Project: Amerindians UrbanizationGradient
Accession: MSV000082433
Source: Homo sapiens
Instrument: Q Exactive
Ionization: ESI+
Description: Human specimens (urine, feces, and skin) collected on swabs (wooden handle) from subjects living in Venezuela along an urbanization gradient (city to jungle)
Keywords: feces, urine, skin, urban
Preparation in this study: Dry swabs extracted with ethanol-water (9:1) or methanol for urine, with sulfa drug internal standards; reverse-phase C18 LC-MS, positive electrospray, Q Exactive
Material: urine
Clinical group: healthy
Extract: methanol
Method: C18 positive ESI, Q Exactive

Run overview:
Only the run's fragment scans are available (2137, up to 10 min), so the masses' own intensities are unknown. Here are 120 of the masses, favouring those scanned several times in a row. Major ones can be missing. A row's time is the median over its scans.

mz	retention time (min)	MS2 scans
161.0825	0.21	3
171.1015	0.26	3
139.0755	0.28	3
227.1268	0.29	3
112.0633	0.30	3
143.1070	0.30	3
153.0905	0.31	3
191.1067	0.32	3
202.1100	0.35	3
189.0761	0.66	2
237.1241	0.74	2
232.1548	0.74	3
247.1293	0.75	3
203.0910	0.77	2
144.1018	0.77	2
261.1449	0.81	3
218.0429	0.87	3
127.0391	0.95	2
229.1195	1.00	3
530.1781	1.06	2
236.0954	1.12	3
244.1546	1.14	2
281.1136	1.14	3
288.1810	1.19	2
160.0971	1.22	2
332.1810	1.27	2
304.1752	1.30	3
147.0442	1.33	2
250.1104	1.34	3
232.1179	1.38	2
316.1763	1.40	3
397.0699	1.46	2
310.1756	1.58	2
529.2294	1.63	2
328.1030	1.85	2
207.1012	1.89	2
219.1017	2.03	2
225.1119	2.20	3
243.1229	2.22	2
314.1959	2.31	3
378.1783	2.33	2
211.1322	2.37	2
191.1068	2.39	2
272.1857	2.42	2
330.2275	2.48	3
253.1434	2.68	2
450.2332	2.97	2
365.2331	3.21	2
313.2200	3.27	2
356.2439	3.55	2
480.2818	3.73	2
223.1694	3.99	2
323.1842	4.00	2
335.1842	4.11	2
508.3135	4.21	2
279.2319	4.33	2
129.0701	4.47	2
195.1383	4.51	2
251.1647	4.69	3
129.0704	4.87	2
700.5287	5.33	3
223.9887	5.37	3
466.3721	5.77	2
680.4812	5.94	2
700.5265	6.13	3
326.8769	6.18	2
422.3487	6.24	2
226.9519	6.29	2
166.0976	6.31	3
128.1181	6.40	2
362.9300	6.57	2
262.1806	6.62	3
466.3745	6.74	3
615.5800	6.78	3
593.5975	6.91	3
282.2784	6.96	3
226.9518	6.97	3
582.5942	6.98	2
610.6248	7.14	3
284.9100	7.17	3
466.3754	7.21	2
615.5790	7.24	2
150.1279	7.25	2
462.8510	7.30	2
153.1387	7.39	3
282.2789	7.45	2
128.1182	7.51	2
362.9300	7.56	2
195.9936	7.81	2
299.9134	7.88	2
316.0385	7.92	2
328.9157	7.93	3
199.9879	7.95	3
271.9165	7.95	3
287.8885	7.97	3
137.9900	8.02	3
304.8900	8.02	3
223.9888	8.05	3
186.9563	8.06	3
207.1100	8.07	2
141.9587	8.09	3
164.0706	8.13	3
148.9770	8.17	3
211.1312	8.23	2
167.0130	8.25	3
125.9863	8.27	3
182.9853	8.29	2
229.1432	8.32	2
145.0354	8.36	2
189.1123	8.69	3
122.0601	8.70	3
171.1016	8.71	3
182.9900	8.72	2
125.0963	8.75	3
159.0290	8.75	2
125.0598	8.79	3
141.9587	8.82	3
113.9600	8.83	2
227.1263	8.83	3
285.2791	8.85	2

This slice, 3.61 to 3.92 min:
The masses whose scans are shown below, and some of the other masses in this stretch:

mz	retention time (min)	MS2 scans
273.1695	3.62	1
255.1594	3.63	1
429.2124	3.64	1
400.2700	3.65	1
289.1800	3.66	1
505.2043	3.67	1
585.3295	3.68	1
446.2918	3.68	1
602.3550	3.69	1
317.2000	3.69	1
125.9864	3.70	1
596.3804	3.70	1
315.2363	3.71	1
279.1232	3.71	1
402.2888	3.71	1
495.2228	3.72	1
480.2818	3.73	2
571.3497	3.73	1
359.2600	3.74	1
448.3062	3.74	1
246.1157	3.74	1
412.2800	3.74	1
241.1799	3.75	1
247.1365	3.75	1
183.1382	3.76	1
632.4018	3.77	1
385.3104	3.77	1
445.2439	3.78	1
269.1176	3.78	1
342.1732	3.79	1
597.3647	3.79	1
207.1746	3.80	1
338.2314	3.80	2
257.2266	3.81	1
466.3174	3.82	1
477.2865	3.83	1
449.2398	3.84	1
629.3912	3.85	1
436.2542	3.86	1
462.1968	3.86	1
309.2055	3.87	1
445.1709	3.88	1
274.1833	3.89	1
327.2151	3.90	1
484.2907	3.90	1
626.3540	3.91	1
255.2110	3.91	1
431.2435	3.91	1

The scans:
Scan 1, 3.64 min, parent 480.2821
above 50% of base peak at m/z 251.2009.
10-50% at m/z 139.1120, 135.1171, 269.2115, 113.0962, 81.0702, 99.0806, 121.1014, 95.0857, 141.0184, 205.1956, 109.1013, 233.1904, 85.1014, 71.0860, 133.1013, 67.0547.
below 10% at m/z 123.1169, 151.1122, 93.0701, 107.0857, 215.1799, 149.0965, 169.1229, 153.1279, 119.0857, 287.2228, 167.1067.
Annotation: Ion formula probably C22H42NO10+.
Annotated peaks: 67.0547 = C5H7+; 71.0860 = C5H11+; 81.0702 = C6H9+; 85.1014 = C6H13+; 93.0701 = C7H9+; 95.0857 = C7H11+; 99.0806 = C6H11O+; 107.0857 = C8H11+; 109.1013 = C8H13+; 113.0962 = C7H13O+; 119.0857 = C9H11+; 121.1014 = C9H13+; 123.1169 = C9H15+; 133.1013 = C10H13+; 135.1171 = C10H15+; 139.1120 = C9H15O+; 141.0184 = C6H5O4+; 149.0965 = C10H13O+; 151.1122 = C10H15O+; 153.1279 = C10H17O+; 167.1067 = C10H15O2+; 169.1229 = C10H17O2+; 205.1956 = C15H25+; 215.1799 = C16H23+; 233.1904 = C16H25O+; 251.2009 = C16H27O2+; 269.2115 = C16H29O3+; 287.2228 = C16H31O4+

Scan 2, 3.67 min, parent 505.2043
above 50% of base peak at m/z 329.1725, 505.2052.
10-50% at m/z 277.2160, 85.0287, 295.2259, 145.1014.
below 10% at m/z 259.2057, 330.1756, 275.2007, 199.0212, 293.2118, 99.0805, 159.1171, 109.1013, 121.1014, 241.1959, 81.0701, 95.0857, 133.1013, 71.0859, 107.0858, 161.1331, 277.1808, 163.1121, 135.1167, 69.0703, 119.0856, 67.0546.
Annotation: C24H34NaO10+; most likely C24H34O10 as [M+Na]+. No structure assigned.
Annotated peaks: 81.0701 = C6H9+; 85.0287 = C4H5O2+; 99.0805 = C6H11O+; 109.1013 = C8H13+; 121.1014 = C9H13+; 145.1014 = C11H13+; 159.1171 = C12H15+; 199.0212 = C6H8NaO6+; 241.1959 = C18H25+; 259.2057 = C18H27O+; 275.2007 = C18H27O2+; 277.2160 = C18H29O2+; 293.2118 = C18H29O3+; 329.1725 = C18H26NaO4+; 505.2052 = C24H34NaO10+ precursor

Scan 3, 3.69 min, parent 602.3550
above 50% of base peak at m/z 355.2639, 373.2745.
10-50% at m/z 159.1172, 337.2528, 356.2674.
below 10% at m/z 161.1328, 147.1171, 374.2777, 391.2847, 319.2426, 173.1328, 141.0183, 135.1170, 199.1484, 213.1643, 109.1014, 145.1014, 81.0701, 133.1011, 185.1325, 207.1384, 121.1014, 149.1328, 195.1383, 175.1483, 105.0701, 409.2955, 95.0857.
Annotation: Composition C30H52NO11+; not identified further.

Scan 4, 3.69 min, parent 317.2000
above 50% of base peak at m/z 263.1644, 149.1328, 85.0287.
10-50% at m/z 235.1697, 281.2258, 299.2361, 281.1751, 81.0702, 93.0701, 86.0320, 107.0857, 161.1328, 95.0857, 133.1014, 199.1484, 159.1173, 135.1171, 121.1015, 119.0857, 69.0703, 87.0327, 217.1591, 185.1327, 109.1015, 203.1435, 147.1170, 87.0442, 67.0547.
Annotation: Fragments with one fitting formula: 161.1328 C12H17+, 159.1173 C12H15+, 149.1328 C11H17+, 147.1170 C11H15+, 135.1171 C10H15+, 133.1014 C10H13+, 121.1015 C9H13+, 119.0857 C9H11+, 109.1015 C8H13+, 107.0857 C8H11+, 95.0857 C7H11+, 93.0701 C7H9+, 87.0442 C4H7O2+, 85.0287 C4H5O2+, 81.0702 C6H9+, 69.0703 C5H9+, 67.0547 C5H7+.

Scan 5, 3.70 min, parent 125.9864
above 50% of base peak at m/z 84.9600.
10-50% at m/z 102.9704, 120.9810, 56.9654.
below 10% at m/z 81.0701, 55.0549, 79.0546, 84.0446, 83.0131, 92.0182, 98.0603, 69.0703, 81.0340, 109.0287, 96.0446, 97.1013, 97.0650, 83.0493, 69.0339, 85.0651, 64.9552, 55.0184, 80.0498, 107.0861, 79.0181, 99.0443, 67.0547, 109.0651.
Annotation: Probably not a sample metabolite as such: calcium adduct ion, CaC3H4NO2+.

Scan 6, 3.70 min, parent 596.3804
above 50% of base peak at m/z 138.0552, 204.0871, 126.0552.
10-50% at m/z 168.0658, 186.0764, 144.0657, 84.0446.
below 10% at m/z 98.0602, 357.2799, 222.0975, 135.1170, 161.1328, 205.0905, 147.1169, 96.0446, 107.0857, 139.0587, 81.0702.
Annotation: [M+H]+ of C32H53NO9; a weak lead is CC(=O)NC1C(OC2CC3C4CCC(C(C)CCC(=O)O)C4(C)CCC3C3(C)CCC(O)CC23)OC(CO)C(O)C1O or something close to it. Likely class: Steroids and steroid derivatives.
Ranked candidates for C32H53NO9 [M+H]+: CC(=O)NC1C(OC2CC3C4CCC(C(C)CCC(=O)O)C4(C)CCC3C3(C)CCC(O)CC23)OC(CO)C(O)C1O: 0.11; CC(=O)NC1C(OC2CCC3(C)C(C2)CC(O)C2C3CCC3(C)C(C(C)CCC(=O)O)CCC23)OC(CO)C(O)C1O: 0.08; CC(=O)NC1C(OC2CC3CC(O)CCC3(C)C3CCC4(C)C(C(C)CCC(=O)O)CCC4C23)OC(CO)C(O)C1O: 0.05; CC(=O)NC1C(OC2CCC3(C)C(CCC4C3CC(O)C3(C)C(C(C)CCC(=O)O)CCC43)C2)OC(CO)C(O)C1O: 0.05; CC(=O)NC1C(OC2CCC3(C)C(C2)C(O)CC2C4CCC(C(C)CCC(=O)O)C4(C)CCC23)OC(CO)C(O)C1O: 0.04; other: 0.67
Annotated peaks: 84.0446 = C4H6NO+; 98.0602 = C5H8NO+; 126.0552 = C6H8NO2+; 138.0552 = C7H8NO2+; 144.0657 = C6H10NO3+; 168.0658 = C8H10NO3+; 186.0764 = C8H12NO4+; 204.0871 = C8H14NO5+; 222.0975 = C8H16NO6+; 357.2799 = C24H37O2+

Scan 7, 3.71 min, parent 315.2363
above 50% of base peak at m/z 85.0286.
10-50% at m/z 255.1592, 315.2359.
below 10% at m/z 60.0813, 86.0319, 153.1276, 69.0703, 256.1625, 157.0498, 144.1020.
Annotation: Composition C17H32NO4+; not identified further. The selected precursor is its M+1 isotope peak.

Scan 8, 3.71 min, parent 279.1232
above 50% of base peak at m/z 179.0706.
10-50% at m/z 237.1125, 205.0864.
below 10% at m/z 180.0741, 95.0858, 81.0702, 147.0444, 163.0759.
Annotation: Ion formula probably C15H19O5+. This scan alone may not settle the call.
Annotated peaks: 179.0706 = C10H11O3+; 205.0864 = C12H13O3+ (C3H6O2 lost); 237.1125 = C13H17O4+ (C2H2O lost)

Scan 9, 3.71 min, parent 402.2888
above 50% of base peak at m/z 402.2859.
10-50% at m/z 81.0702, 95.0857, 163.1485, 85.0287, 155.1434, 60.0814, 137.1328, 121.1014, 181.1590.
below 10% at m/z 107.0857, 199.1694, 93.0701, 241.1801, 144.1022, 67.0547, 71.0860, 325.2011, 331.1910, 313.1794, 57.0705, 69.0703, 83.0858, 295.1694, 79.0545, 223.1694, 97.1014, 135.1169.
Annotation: Fragments with one fitting formula: 163.1485 C12H19+, 155.1434 C10H19O+, 144.1022 C7H14NO2+, 137.1328 C10H17+, 135.1169 C10H15+, 121.1014 C9H13+, 107.0857 C8H11+, 97.1014 C7H13+, 95.0857 C7H11+, 93.0701 C7H9+, 85.0287 C4H5O2+, 83.0858 C6H11+, 81.0702 C6H9+, 79.0545 C6H7+, 71.0860 C5H11+, 69.0703 C5H9+, 67.0547 C5H7+, 60.0814 C3H10N+, 57.0705 C4H9+. Often a marker: 85.0287 (the acylcarnitine marker); isomers are possible.

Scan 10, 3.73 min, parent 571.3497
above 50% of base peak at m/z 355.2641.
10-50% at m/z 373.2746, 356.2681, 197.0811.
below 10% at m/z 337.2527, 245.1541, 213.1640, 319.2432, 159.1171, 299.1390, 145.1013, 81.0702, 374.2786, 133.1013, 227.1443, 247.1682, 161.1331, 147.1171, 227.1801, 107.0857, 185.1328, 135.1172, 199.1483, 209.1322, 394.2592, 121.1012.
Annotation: C30H51O10+; most likely C30H50O10 as [M+H]+. No structure assigned. Much of the strong signal is not assigned to this ion.

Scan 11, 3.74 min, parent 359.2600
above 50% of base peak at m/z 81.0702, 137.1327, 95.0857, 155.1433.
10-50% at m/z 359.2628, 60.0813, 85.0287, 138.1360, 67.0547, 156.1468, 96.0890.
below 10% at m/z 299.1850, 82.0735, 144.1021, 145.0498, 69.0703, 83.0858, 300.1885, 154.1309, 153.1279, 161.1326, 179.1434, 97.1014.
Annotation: Ion formula probably C23H35O3+. This scan alone may not settle the call.
Ranked candidates for C23H38O5 [M+H-2H2O]+: Norcholic acid, CC(CC(=O)O)C1CCC2C3C(O)CC4CC(O)CCC4(C)C3CC(O)C12C: 0.35; Noravicholic acid, CC(CC(=O)O)C1C(O)CC2C3C(O)CC4CC(O)CCC4(C)C3CCC21C: 0.09; other: 0.56
Annotated peaks: 67.0547 = C5H7+; 69.0703 = C5H9+; 81.0702 = C6H9+; 83.0858 = C6H11+; 85.0287 = C4H5O2+; 95.0857 = C7H11+; 137.1327 = C10H17+; 155.1433 = C10H19O+; 359.2628 = C23H35O3+ precursor

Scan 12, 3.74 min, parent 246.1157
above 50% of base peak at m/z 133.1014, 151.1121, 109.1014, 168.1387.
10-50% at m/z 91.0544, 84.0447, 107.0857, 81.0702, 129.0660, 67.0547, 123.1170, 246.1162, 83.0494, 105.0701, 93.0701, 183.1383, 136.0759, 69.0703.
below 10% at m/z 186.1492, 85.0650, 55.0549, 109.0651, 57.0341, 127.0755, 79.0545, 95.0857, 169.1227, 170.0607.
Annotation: Candidate ion formulas, none certain: C11H20NO3S+, score 0.73. The first would be C11H19NO3S as [M+H]+. Under C11H20NO3S+: assigned product ions: 186.1492 C10H20NO2+, 183.1383 C11H19O2+, 169.1227 C10H17O2+, 168.1387 C10H18NO+, 151.1121 C10H15O+, 136.0759 C8H10NO+, 133.1014 C10H13+, 127.0755 C7H11O2+, 123.1170 C9H15+, 109.1014 C8H13+, 109.0651 C7H9O+, 107.0857 C8H11+, 105.0701 C8H9+, 95.0857 C7H11+, 93.0701 C7H9+, 91.0544 C7H7+, 85.0650 C5H9O+, 84.0447 C4H6NO+, 83.0494 C5H7O+, 81.0702 C6H9+, 79.0545 C6H7+, 69.0703 C5H9+, 67.0547 C5H7+, 57.0341 C3H5O+, 55.0549 C4H7+.

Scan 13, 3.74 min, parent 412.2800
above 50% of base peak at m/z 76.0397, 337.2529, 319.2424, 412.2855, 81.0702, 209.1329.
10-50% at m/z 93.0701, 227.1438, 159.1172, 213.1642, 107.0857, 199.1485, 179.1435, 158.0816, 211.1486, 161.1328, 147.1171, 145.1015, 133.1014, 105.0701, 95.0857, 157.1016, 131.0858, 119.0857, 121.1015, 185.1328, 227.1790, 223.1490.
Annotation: Fragments with one fitting formula: 161.1328 C12H17+, 159.1172 C12H15+, 158.0816 C7H12NO3+, 157.1016 C12H13+, 147.1171 C11H15+, 145.1015 C11H13+, 133.1014 C10H13+, 131.0858 C10H11+, 121.1015 C9H13+, 119.0857 C9H11+, 107.0857 C8H11+, 105.0701 C8H9+, 95.0857 C7H11+, 93.0701 C7H9+, 81.0702 C6H9+, 76.0397 C2H6NO2+.

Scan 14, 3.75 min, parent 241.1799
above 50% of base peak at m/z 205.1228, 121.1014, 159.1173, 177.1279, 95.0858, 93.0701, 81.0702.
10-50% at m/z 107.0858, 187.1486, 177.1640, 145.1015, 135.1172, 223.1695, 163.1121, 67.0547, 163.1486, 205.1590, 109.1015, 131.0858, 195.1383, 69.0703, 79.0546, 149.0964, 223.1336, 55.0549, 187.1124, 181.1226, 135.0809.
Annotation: C14H25O3+; most likely C14H24O3 as [M+H]+. No structure assigned.
Annotated peaks: 55.0549 = C4H7+; 67.0547 = C5H7+; 69.0703 = C5H9+; 79.0546 = C6H7+; 81.0702 = C6H9+; 93.0701 = C7H9+; 95.0858 = C7H11+; 107.0858 = C8H11+; 109.1015 = C8H13+; 121.1014 = C9H13+; 131.0858 = C10H11+; 135.1172 = C10H15+; 145.1015 = C11H13+; 159.1173 = C12H15+; 163.1121 = C11H15O+; 163.1486 = C12H19+ (C2H6O3 lost); 177.1279 = C12H17O+; 177.1640 = C13H21+ (CH2O2 + H2O lost); 181.1226 = C11H17O2+ (C3H8O lost); 187.1486 = C14H19+ (3 H2O lost); 195.1383 = C12H19O2+ (C2H6O lost); 205.1590 = C14H21O+ (2 H2O lost); 223.1695 = C14H23O2+ (H2O lost)

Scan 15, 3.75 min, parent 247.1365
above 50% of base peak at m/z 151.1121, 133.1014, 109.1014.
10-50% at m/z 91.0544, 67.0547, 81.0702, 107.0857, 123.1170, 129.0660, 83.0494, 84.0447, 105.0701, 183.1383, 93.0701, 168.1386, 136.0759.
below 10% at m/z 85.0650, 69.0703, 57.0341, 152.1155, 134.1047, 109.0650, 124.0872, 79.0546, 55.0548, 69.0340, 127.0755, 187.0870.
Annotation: Ion formula probably C12H23O3S+. This ion alone may not settle the call.
Annotated peaks: 57.0341 = C3H5O+; 67.0547 = C5H7+; 69.0703 = C5H9+; 79.0546 = C6H7+; 81.0702 = C6H9+; 83.0494 = C5H7O+; 85.0650 = C5H9O+; 91.0544 = C7H7+; 93.0701 = C7H9+; 105.0701 = C8H9+; 107.0857 = C8H11+; 109.0650 = C7H9O+; 109.1014 = C8H13+; 123.1170 = C9H15+; 133.1014 = C10H13+; 151.1121 = C10H15O+; 183.1383 = C11H19O2+ (CH4OS lost)

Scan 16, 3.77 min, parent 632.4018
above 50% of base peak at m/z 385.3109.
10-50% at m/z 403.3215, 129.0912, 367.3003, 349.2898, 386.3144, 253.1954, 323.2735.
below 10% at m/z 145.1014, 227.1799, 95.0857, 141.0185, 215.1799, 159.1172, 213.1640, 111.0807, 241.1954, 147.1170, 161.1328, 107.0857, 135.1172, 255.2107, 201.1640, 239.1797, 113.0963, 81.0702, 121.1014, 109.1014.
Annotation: C32H58NO11+; most likely C32H54O11 as [M+NH4]+. No structure assigned.

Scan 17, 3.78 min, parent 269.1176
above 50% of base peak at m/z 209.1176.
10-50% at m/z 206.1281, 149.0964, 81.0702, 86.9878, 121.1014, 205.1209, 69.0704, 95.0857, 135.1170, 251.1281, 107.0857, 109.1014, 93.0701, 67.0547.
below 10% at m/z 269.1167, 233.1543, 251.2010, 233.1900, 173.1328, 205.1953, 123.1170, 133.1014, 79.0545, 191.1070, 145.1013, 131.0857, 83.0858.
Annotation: Ion formula probably C17H17O3+. This scan alone may not settle the call.

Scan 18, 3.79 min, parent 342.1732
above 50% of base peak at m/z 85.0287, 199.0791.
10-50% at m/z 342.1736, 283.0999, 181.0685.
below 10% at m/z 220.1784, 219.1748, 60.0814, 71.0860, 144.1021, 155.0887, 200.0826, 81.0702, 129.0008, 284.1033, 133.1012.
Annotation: Ion formula probably C17H28NO4S+. This scan alone may not settle the call.
Annotated peaks: 60.0814 = C3H10N+; 85.0287 = C4H5O2+; 181.0685 = C10H13OS+; 199.0791 = C10H15O2S+; 219.1748 = C15H23O+; 283.0999 = C14H19O4S+ (C3H9N lost); 342.1736 = C17H28NO4S+ precursor

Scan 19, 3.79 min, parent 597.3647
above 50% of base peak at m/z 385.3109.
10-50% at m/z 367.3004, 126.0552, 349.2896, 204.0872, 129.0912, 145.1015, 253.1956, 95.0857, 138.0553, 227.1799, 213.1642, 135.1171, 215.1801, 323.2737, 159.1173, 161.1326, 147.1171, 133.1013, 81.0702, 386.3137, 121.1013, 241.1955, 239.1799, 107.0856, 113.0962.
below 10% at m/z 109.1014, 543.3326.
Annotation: Ion formula probably C32H53O10+. Likely class: Steroids and steroid derivatives.
Annotated peaks: 81.0702 = C6H9+; 95.0857 = C7H11+; 107.0856 = C8H11+; 109.1014 = C8H13+; 113.0962 = C7H13O+; 121.1013 = C9H13+; 129.0912 = C7H13O2+; 133.1013 = C10H13+; 135.1171 = C10H15+; 145.1015 = C11H13+; 147.1171 = C11H15+; 159.1173 = C12H15+; 161.1326 = C12H17+; 213.1642 = C16H21+; 215.1801 = C16H23+; 227.1799 = C17H23+; 239.1799 = C18H23+; 241.1955 = C18H25+; 253.1956 = C19H25+; 323.2737 = C24H35+; 367.3004 = C26H39O+; 385.3109 = C26H41O2+; 543.3326 = C32H47O7+ (3 H2O lost)

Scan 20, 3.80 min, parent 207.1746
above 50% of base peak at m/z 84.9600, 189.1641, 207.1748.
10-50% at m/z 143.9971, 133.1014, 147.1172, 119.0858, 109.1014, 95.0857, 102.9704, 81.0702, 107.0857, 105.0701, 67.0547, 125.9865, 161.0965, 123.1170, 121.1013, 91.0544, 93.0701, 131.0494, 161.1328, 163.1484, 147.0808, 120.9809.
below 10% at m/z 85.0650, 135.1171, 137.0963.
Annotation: Composition C14H23O+; not identified further. Possibly formed in the source.
Annotated peaks: 67.0547 = C5H7+; 81.0702 = C6H9+; 85.0650 = C5H9O+; 91.0544 = C7H7+; 93.0701 = C7H9+; 95.0857 = C7H11+; 105.0701 = C8H9+; 107.0857 = C8H11+; 109.1014 = C8H13+ (C6H10O lost); 119.0858 = C9H11+ (C5H12O lost); 121.1013 = C9H13+ (C5H10O lost); 123.1170 = C9H15+ (C5H8O lost); 133.1014 = C10H13+ (C4H10O lost); 135.1171 = C10H15+ (C4H8O lost); 137.0963 = C9H13O+ (C5H10 lost); 147.1172 = C11H15+ (C3H8O lost); 161.1328 = C12H17+ (C2H6O lost); 163.1484 = C12H19+ (C2H4O lost); 189.1641 = C14H21+ (H2O lost); 207.1748 = C14H23O+ precursor

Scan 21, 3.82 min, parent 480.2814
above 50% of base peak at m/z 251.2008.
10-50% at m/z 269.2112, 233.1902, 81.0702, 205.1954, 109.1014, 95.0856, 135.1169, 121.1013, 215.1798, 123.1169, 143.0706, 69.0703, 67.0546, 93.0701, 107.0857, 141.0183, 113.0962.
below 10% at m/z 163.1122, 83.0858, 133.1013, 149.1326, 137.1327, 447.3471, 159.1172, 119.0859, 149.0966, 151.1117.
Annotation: C22H42NO10+; most likely C22H38O10 as [M+NH4]+. No structure assigned.
Annotated peaks: 67.0546 = C5H7+; 69.0703 = C5H9+; 81.0702 = C6H9+; 83.0858 = C6H11+; 93.0701 = C7H9+; 95.0856 = C7H11+; 107.0857 = C8H11+; 109.1014 = C8H13+; 113.0962 = C7H13O+; 119.0859 = C9H11+; 121.1013 = C9H13+; 123.1169 = C9H15+; 133.1013 = C10H13+; 135.1169 = C10H15+; 137.1327 = C10H17+; 141.0183 = C6H5O4+; 143.0706 = C7H11O3+; 149.0966 = C10H13O+; 149.1326 = C11H17+; 151.1117 = C10H15O+; 159.1172 = C12H15+; 163.1122 = C11H15O+; 205.1954 = C15H25+; 215.1798 = C16H23+; 233.1902 = C16H25O+; 251.2008 = C16H27O2+; 269.2112 = C16H29O3+

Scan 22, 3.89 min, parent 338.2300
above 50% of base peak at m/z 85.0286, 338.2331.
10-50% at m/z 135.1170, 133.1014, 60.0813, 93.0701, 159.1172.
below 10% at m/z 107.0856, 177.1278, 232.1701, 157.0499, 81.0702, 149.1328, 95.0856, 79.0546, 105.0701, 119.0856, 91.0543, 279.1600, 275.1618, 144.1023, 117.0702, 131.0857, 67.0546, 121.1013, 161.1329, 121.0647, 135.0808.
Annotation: Fragments with one fitting formula: 135.1170 C10H15+, 133.1014 C10H13+, 119.0856 C9H11+, 107.0856 C8H11+, 105.0701 C8H9+, 95.0856 C7H11+, 93.0701 C7H9+, 91.0543 C7H7+, 85.0286 C4H5O2+, 81.0702 C6H9+, 79.0546 C6H7+, 60.0813 C3H10N+. Often a marker: 85.0286 (the acylcarnitine marker); isomers are possible.

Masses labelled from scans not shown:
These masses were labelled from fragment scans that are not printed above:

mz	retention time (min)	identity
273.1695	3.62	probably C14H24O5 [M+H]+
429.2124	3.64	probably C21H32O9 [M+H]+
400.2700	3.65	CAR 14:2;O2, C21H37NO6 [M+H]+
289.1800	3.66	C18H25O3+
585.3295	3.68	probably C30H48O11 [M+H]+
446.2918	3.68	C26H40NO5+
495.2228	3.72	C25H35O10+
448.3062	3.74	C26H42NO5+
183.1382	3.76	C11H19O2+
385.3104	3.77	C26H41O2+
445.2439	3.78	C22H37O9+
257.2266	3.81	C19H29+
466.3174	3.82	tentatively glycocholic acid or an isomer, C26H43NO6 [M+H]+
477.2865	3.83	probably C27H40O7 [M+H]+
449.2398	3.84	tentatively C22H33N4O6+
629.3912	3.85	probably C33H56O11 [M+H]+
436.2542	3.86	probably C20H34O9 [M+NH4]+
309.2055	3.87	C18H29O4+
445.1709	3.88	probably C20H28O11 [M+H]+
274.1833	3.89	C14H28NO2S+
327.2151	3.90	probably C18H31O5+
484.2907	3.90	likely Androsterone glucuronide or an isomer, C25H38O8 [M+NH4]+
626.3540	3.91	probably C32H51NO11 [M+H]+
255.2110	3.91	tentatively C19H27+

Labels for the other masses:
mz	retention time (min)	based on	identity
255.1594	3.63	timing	probably [M+H-H2O]+ of the molecule that gives 273.1695 (C14H24O5)
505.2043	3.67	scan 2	probably C24H34O10 [M+Na]+
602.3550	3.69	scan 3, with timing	probably [M+NH4]+ of the molecule that gives 585.3295 (C30H48O11)
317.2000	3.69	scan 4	unknown
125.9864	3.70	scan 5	probably a calcium adduct ion
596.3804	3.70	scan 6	tentatively CC(=O)NC1C(OC2CC3C4CCC(C(C)CCC(=O)O)C4(C)CCC3C3(C)CCC(O)CC23)OC(CO)C(O)C1O or an isomer, C32H53NO9 [M+H]+
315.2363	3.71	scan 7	perhaps an isotope peak of C17H32NO4+
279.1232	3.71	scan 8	tentatively C15H19O5+
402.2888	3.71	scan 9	unknown
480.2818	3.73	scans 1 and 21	probably C22H38O10 [M+NH4]+
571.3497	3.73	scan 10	probably C30H50O10 [M+H]+ (the spectrum may be mixed)
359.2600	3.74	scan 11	tentatively C23H35O3+
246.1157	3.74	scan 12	unknown
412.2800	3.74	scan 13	unknown
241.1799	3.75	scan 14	probably C14H24O3 [M+H]+
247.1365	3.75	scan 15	tentatively C12H23O3S+
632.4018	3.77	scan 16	probably C32H54O11 [M+NH4]+
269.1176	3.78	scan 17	tentatively C17H17O3+
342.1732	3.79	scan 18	tentatively C17H28NO4S+
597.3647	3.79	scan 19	tentatively C32H53O10+
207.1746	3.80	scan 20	C14H23O+
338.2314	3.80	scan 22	unknown
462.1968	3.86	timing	probably [M+NH4]+ of the molecule that gives 445.1709 (C20H28O11)
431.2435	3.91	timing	probably [M+H-2H2O]+ of the molecule that gives 484.2907 (likely Androsterone glucuronide or an isomer)

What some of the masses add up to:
- At 3.62 min, 2 masses probably come from one molecule, C14H24O5: 273.1695 [M+H]+ and 255.1594 [M+H-H2O]+.
- At 3.68 min, 2 masses probably come from one molecule, C30H48O11: 585.3295 [M+H]+ and 602.3550 [M+NH4]+.
- At 3.88 min, 2 masses probably come from one molecule, C20H28O11: 445.1709 [M+H]+ and 462.1968 [M+NH4]+.
- At 3.90 min, 2 masses probably come from one molecule, likely Androsterone glucuronide or an isomer (C25H38O8): 484.2907 [M+NH4]+ and 431.2435 [M+H-2H2O]+.